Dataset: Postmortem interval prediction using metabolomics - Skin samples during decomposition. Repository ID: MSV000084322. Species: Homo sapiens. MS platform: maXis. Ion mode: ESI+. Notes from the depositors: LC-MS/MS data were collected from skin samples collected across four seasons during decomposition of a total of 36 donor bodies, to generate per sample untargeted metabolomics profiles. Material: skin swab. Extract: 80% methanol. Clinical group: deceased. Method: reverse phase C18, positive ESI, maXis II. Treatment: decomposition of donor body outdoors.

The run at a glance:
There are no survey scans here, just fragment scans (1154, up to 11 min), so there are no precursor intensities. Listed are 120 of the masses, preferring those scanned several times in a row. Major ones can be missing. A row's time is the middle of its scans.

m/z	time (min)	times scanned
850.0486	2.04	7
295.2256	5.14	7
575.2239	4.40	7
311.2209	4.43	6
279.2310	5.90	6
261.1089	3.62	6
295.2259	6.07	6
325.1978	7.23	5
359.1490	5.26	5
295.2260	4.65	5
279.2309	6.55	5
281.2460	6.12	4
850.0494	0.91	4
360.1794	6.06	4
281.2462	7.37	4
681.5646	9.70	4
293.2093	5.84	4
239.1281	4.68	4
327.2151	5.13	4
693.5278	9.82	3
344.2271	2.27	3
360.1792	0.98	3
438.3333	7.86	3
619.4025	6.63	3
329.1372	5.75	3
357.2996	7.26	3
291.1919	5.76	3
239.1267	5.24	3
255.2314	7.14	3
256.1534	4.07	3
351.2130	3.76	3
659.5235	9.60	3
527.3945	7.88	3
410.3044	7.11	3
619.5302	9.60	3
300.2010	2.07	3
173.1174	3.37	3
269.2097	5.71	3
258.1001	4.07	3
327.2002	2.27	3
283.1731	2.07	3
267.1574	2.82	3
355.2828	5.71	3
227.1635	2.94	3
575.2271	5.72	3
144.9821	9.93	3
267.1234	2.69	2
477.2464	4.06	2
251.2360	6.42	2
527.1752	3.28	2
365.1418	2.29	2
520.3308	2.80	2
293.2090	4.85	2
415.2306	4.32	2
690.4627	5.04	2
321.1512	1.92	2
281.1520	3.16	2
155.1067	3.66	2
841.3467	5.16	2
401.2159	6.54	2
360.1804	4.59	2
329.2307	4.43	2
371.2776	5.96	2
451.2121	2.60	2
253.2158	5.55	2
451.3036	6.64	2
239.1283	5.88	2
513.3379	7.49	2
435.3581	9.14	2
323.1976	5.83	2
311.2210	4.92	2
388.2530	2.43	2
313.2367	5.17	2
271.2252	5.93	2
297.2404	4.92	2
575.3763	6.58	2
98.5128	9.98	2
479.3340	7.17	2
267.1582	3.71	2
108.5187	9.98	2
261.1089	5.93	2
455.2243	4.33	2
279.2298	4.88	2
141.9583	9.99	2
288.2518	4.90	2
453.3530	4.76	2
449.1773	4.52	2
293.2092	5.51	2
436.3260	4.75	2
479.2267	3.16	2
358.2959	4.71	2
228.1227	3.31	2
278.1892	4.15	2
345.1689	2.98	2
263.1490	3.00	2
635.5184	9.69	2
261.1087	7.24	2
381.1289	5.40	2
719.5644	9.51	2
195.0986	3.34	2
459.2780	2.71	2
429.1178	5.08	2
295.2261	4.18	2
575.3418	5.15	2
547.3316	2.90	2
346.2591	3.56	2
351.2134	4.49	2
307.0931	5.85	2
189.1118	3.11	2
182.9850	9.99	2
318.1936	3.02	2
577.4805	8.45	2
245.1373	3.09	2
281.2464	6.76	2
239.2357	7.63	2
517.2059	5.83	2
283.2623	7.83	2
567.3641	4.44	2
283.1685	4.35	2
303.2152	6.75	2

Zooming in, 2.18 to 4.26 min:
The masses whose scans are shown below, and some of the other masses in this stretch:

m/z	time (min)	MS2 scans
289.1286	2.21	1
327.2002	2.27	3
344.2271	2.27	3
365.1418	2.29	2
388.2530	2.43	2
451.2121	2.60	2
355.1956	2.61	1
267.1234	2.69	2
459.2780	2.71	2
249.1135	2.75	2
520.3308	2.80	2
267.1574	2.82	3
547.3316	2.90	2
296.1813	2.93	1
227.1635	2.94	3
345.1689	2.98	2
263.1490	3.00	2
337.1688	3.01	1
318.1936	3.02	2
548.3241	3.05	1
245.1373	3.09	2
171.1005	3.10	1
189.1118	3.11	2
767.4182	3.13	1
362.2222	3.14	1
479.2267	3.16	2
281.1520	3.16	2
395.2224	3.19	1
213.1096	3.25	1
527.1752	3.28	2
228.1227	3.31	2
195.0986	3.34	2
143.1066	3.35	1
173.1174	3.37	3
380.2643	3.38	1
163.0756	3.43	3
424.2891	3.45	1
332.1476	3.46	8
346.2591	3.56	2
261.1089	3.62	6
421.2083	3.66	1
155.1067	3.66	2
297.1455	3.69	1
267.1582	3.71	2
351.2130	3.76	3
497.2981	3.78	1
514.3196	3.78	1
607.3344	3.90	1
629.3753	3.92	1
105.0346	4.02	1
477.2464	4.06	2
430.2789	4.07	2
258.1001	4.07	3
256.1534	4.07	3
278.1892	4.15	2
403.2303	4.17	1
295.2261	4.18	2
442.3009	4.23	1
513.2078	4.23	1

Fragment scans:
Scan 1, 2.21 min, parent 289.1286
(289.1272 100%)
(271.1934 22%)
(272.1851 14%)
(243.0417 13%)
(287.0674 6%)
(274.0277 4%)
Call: Tentative composition C14H17N4O3+.

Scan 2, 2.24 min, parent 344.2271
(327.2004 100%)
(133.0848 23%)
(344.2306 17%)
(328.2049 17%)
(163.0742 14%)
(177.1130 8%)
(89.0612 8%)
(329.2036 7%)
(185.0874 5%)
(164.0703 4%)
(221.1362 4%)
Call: C14H30O8, seen as [M+NH4]+; assigned to heptaethylene glycol, OCCOCCOCCOCCOCCOCCOCCO. Estimated probability 0.94.
Possible structures for C14H30O8 [M+NH4]+ (probability): 0.94 heptaethylene glycol, OCCOCCOCCOCCOCCOCCOCCO; 0.06 not listed
Annotated peaks: 344.2306 C14H34NO8+ precursor; 327.2004 C14H31O8+; 177.1130 C8H17O4+; 164.0703 C9H10NO2+; 163.0742 C10H11O2+; 133.0848 C6H13O3+; 89.0612 C4H9O2+

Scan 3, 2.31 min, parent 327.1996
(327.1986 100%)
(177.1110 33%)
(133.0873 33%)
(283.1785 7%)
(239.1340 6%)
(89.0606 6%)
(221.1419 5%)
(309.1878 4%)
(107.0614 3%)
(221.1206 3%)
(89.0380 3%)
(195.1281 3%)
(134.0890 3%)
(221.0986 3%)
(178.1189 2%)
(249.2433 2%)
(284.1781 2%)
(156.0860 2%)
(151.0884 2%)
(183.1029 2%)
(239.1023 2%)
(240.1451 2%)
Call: Appears at about the same time as scan 2, and the two masses fit one molecule, C14H30O8, as [M+NH4]+ there and [M+H]+ here. [M+H]+ of C14H30O8, probably heptaethylene glycol, OCCOCCOCCOCCOCCOCCOCCO. Estimated probability 0.89. Likely class: Organooxygen compounds.
Possible structures for C14H30O8 [M+H]+ (probability): 0.89 heptaethylene glycol, OCCOCCOCCOCCOCCOCCOCCO; 0.11 not listed
Annotated peaks: 327.1986 C14H31O8+ precursor; 309.1878 C14H29O7+; 283.1785 C12H27O7+; 177.1110 C8H17O4+; 133.0873 C6H13O3+; 89.0606 C4H9O2+; 89.0380 C7H5+

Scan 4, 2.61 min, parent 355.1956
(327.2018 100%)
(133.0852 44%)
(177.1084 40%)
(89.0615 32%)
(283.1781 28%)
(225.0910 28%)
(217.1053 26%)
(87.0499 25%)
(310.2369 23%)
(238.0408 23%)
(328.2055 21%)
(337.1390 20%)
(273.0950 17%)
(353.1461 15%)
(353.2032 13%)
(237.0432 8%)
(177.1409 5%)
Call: Precursor loses CO to 327.2018. By mass alone: 89.0615 C4H9O2+.

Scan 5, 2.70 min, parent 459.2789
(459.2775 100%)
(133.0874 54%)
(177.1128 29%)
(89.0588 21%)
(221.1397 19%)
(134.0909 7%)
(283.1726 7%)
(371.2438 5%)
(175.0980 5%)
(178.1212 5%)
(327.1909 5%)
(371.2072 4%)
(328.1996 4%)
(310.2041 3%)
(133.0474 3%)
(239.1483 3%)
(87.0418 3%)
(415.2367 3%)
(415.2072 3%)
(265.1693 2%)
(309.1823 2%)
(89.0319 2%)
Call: Formula C20H42O11, ion [M+H]+. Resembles decaethylene glycol (OCCOCCOCCOCCOCCOCCOCCOCCOCCOCCO) but not peak for peak; possibly an isomer.
Annotated peaks: 459.2775 C20H43O11+ precursor; 283.1726 C12H27O7+; 239.1483 C10H23O6+; 221.1397 C10H21O5+; 177.1128 C8H17O4+; 175.0980 C8H15O4+; 133.0874 C6H13O3+; 89.0588 C4H9O2+

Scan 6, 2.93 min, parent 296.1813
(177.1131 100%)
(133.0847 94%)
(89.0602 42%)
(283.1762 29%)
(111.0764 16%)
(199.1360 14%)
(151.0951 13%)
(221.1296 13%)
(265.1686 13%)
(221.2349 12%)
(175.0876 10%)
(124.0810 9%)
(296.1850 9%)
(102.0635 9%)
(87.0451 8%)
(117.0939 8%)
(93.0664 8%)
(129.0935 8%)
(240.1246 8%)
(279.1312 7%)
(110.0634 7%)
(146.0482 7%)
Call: By mass alone: 89.0602 C4H9O2+, 87.0451 C4H7O2+.

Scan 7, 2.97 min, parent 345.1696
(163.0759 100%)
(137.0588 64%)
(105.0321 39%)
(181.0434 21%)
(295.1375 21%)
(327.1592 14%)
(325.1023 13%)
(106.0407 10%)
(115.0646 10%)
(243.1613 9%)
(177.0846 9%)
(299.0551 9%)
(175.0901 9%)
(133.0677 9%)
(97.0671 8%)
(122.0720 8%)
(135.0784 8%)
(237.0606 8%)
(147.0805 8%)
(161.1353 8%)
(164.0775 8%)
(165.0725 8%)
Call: Composition C20H25O5+; not identified further. Estimated probability 0.99.
Possible structures for C20H26O6 [M+H-H2O]+ (probability): 0.25 Secoisolariciresinol, COc1cc(CC(CO)C(CO)Cc2ccc(O)c(OC)c2)ccc1O; 0.75 not listed
Annotated peaks: 327.1592 C20H23O4+; 163.0759 C10H11O2+; 147.0805 C10H11O+; 137.0588 C8H9O2+; 105.0321 C7H5O+

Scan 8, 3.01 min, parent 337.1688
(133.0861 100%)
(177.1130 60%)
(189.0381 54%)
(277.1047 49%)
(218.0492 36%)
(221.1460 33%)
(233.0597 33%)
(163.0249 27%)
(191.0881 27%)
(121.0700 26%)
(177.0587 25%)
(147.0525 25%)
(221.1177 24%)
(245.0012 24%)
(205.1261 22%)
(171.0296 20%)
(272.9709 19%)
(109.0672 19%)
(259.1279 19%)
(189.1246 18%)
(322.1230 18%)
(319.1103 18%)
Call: Precursor loses C5H8O4 to 205.1261.

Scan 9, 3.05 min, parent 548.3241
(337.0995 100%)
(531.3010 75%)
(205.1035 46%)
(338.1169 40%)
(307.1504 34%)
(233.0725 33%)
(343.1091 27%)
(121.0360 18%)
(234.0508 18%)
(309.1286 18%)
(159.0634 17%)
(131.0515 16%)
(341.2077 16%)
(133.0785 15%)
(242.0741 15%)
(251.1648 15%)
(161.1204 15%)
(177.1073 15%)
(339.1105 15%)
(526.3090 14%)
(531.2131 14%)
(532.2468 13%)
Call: Precursor loses NH3 to 531.3010.

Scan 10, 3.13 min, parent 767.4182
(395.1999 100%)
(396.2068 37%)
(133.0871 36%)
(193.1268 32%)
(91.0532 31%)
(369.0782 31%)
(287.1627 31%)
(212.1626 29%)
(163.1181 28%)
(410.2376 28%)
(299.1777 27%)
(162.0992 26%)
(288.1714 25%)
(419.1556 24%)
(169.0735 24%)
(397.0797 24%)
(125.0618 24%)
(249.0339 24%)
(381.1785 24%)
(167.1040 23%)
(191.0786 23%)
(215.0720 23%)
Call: Tentatively CC1=C(CCC(C)OC2OC(CO)C(O)C(O)C2O)C(C)(C)CC(=O)C1 or a related isomer (C19H32O7, [2M+Na]+). This ion alone may not settle the call. Estimated probability 0.56.
Annotated peaks: 215.0720 C13H11O3+; 167.1040 C8H16NaO2+; 133.0871 C6H13O3+

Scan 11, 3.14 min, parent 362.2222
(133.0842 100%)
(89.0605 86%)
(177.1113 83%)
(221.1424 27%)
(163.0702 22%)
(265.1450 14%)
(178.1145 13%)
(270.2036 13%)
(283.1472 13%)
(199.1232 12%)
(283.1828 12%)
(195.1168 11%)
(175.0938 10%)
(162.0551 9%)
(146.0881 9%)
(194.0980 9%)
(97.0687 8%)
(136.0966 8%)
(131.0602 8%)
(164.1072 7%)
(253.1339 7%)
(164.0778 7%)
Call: By mass alone: 136.0966 C5H14NO3+, 89.0605 C4H9O2+.

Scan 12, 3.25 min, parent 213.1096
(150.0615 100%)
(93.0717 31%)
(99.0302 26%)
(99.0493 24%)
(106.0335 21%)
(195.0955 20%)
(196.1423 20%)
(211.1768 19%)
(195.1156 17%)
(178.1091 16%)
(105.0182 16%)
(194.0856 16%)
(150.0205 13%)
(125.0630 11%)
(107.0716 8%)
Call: By mass alone: 105.0182 C3H5O4+, 93.0717 C7H9+.

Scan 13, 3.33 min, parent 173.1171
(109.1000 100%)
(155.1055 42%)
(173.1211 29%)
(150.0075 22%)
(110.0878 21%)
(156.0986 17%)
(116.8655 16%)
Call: Likely formula C9H16O3 ([M+H]+, ion C9H17O3+). Estimated probability 0.95.
Possible structures for C9H16O3 [M+H]+ (probability): 0.32 Hexacyclonate, O=C(O)CC1(CO)CCCCC1; 0.68 not listed
Annotated peaks: 155.1055 C9H15O2+; 109.1000 C8H13+

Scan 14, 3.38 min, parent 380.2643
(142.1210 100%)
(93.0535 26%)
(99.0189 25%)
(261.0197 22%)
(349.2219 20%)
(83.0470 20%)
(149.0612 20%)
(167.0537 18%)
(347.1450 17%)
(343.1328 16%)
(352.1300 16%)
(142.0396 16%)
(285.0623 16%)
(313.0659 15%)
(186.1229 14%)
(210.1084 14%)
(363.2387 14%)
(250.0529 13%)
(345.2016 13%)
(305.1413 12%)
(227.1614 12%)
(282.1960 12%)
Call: Candidate ion formulas, none certain: C18H38NO7+ 0.30. Precursor loses NH3 to 363.2387, CH5N to 349.2219. By mass alone: 93.0535 C3H9O3+.

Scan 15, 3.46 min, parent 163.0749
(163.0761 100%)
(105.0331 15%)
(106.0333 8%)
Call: Composition C10H11O2+; not identified further. Estimated probability 1.00.
Possible structures (probability): 0.16 Benzoylacetone, CC(=O)CC(=O)c1ccccc1 as [M+H]+; 0.16 Allyl benzoate, C=CCOC(=O)c1ccccc1 as [M+H]+; 0.04 3-hydroxypropyl benzoate, O=C(OCCCO)c1ccccc1 as [M+H-H2O]+; 0.64 not listed
Annotated peaks: 163.0761 C10H11O2+ precursor; 105.0331 C7H5O+

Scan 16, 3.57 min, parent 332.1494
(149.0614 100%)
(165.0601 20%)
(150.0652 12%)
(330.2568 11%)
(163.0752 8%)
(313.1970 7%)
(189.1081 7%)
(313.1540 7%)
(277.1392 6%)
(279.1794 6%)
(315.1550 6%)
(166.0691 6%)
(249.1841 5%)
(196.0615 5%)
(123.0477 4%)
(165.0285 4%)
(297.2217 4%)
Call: Composition C18H22NO5+; not identified further. Estimated probability 0.94.
Annotated peaks: 196.0615 C9H10NO4+; 163.0752 C10H11O2+; 149.0614 C9H9O2+

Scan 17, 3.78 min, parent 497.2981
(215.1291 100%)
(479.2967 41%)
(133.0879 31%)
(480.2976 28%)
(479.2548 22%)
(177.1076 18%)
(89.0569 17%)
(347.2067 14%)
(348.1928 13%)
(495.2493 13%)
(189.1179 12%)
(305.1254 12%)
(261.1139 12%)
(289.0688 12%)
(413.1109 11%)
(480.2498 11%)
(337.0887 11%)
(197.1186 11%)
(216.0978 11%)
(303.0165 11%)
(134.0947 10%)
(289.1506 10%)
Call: Tentative composition C23H45O11+. A better scan would help confirm this.

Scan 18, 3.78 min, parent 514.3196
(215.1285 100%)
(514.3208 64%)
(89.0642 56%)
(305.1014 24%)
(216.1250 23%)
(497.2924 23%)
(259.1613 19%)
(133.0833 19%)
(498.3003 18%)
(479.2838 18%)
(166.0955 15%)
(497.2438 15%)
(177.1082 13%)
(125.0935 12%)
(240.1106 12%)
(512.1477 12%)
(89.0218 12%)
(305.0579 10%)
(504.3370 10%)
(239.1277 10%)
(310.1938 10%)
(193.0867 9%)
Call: Tentative composition C23H48NO11+. This ion alone may not settle the call. Estimated probability 0.65.
Annotated peaks: 514.3208 C23H48NO11+ precursor; 497.2924 C23H45O11+; 479.2838 C23H43O10+; 240.1106 C8H18NO7+; 239.1277 C13H19O4+; 216.1250 C10H18NO4+; 215.1285 C11H19O4+; 193.0867 C11H13O3+; 89.0218 C3H5O3+

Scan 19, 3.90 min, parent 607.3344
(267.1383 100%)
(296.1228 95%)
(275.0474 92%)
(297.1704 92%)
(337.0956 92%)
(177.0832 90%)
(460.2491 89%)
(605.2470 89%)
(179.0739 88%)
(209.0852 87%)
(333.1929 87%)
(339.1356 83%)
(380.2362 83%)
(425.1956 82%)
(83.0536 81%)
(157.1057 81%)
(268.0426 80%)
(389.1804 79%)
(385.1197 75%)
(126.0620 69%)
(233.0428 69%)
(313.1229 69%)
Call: Tentative composition C27H52NaO13+. This ion alone may not settle the call.

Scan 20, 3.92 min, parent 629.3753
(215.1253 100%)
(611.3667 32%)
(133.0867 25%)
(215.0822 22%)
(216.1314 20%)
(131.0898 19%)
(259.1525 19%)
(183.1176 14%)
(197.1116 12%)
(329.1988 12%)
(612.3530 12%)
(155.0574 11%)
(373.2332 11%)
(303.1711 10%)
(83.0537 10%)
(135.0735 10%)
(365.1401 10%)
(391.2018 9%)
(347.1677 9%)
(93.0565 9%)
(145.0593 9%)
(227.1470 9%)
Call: Precursor loses NH3 to 612.3530, H2O to 611.3667. By mass alone: 145.0593 C5H9N2O3+.

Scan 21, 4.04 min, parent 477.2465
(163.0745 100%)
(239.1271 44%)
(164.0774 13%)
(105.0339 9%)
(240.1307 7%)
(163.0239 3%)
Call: Composition C26H37O8+; not identified further. Estimated probability 0.99. Likely class: Benzene and substituted derivatives.
Annotated peaks: 239.1271 C13H19O4+; 163.0745 C10H11O2+; 105.0339 C7H5O+

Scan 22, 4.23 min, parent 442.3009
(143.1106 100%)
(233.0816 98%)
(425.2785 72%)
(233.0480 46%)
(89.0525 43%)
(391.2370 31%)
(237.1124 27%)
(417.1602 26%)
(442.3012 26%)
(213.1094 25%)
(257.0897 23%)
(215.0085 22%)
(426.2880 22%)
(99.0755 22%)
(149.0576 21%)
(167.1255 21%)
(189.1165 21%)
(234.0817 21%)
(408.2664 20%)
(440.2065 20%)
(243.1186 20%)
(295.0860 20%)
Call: Precursor loses NH3 to 425.2785.

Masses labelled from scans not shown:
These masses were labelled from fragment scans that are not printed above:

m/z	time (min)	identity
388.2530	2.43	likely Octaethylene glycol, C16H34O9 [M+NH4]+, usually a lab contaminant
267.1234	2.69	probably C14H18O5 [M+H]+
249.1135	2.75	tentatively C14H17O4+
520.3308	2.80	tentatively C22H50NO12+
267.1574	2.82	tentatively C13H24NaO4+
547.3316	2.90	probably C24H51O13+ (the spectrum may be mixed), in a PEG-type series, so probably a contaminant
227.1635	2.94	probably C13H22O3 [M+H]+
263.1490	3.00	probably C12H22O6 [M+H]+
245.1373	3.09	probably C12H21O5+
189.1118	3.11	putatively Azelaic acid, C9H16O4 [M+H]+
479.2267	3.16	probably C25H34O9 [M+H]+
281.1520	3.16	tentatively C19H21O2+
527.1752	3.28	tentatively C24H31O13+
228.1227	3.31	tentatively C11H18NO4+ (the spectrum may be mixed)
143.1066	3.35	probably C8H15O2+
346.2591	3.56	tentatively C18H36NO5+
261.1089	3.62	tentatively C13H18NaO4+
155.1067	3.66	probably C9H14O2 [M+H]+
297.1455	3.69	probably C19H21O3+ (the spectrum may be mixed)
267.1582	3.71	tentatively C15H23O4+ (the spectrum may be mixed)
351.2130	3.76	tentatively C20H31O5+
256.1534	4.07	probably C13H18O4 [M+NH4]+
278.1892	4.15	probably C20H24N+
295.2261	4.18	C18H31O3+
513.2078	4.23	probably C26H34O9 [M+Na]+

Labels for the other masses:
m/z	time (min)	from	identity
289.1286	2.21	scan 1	tentatively C14H17N4O3+
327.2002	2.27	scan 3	likely heptaethylene glycol, C14H30O8 [M+H]+, usually a lab contaminant
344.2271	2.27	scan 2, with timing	probably [M+NH4]+ of the molecule that gives 327.2002 (likely heptaethylene glycol), usually a lab contaminant
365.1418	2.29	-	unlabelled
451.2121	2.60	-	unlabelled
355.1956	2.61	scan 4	unlabelled
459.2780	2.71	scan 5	tentatively decaethylene glycol or an isomer, C20H42O11 [M+H]+, usually a lab contaminant
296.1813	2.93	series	likely a PEG-type polymer or detergent, in a series with steps of C2H4O
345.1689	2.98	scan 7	C20H25O5+
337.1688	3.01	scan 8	unlabelled
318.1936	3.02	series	likely a PEG-type polymer or detergent, in a series with steps of C2H4O
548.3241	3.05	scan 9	unlabelled
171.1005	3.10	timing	probably [M+H-H2O]+ of the molecule that gives 189.1118 (putatively Azelaic acid)
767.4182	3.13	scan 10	tentatively CC1=C(CCC(C)OC2OC(CO)C(O)C(O)C2O)C(C)(C)CC(=O)C1 or an isomer, C19H32O7 [2M+Na]+
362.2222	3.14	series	likely a PEG-type polymer or detergent, in a series with steps of C2H4O
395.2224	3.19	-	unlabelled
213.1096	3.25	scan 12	unlabelled
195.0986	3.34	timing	probably [M+Na]+ of the molecule that gives 173.1174 (C9H16O3)
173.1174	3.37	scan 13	probably C9H16O3 [M+H]+
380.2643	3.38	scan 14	unlabelled
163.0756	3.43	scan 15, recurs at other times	C10H11O2+ (perhaps background, or a peak's tail)
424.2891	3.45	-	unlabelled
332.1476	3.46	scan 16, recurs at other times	C18H22NO5+ (perhaps background, or a peak's tail)
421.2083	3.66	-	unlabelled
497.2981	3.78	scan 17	tentatively C23H45O11+
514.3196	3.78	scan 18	tentatively C23H48NO11+
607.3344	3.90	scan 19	tentatively C27H52NaO13+
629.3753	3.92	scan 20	unlabelled
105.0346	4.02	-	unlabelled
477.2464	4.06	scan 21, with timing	probably [2M+H]+ of the molecule that gives 256.1534 (C13H18O4)
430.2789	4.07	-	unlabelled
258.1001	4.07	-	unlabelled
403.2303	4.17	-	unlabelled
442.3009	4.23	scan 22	unlabelled

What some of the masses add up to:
- At 2.27 min, 2 masses probably come from one molecule, likely heptaethylene glycol (C14H30O8), usually a lab contaminant: 327.2002 [M+H]+ and 344.2271 [M+NH4]+.
- At 3.11 min, 2 masses probably come from one molecule, putatively Azelaic acid (C9H16O4): 189.1118 [M+H]+ and 171.1005 [M+H-H2O]+.
- At 3.37 min, 2 masses probably come from one molecule, C9H16O3: 173.1174 [M+H]+ and 195.0986 [M+Na]+.
- At 4.07 min, 2 masses probably come from one molecule, C13H18O4: 256.1534 [M+NH4]+ and 477.2464 [2M+H]+.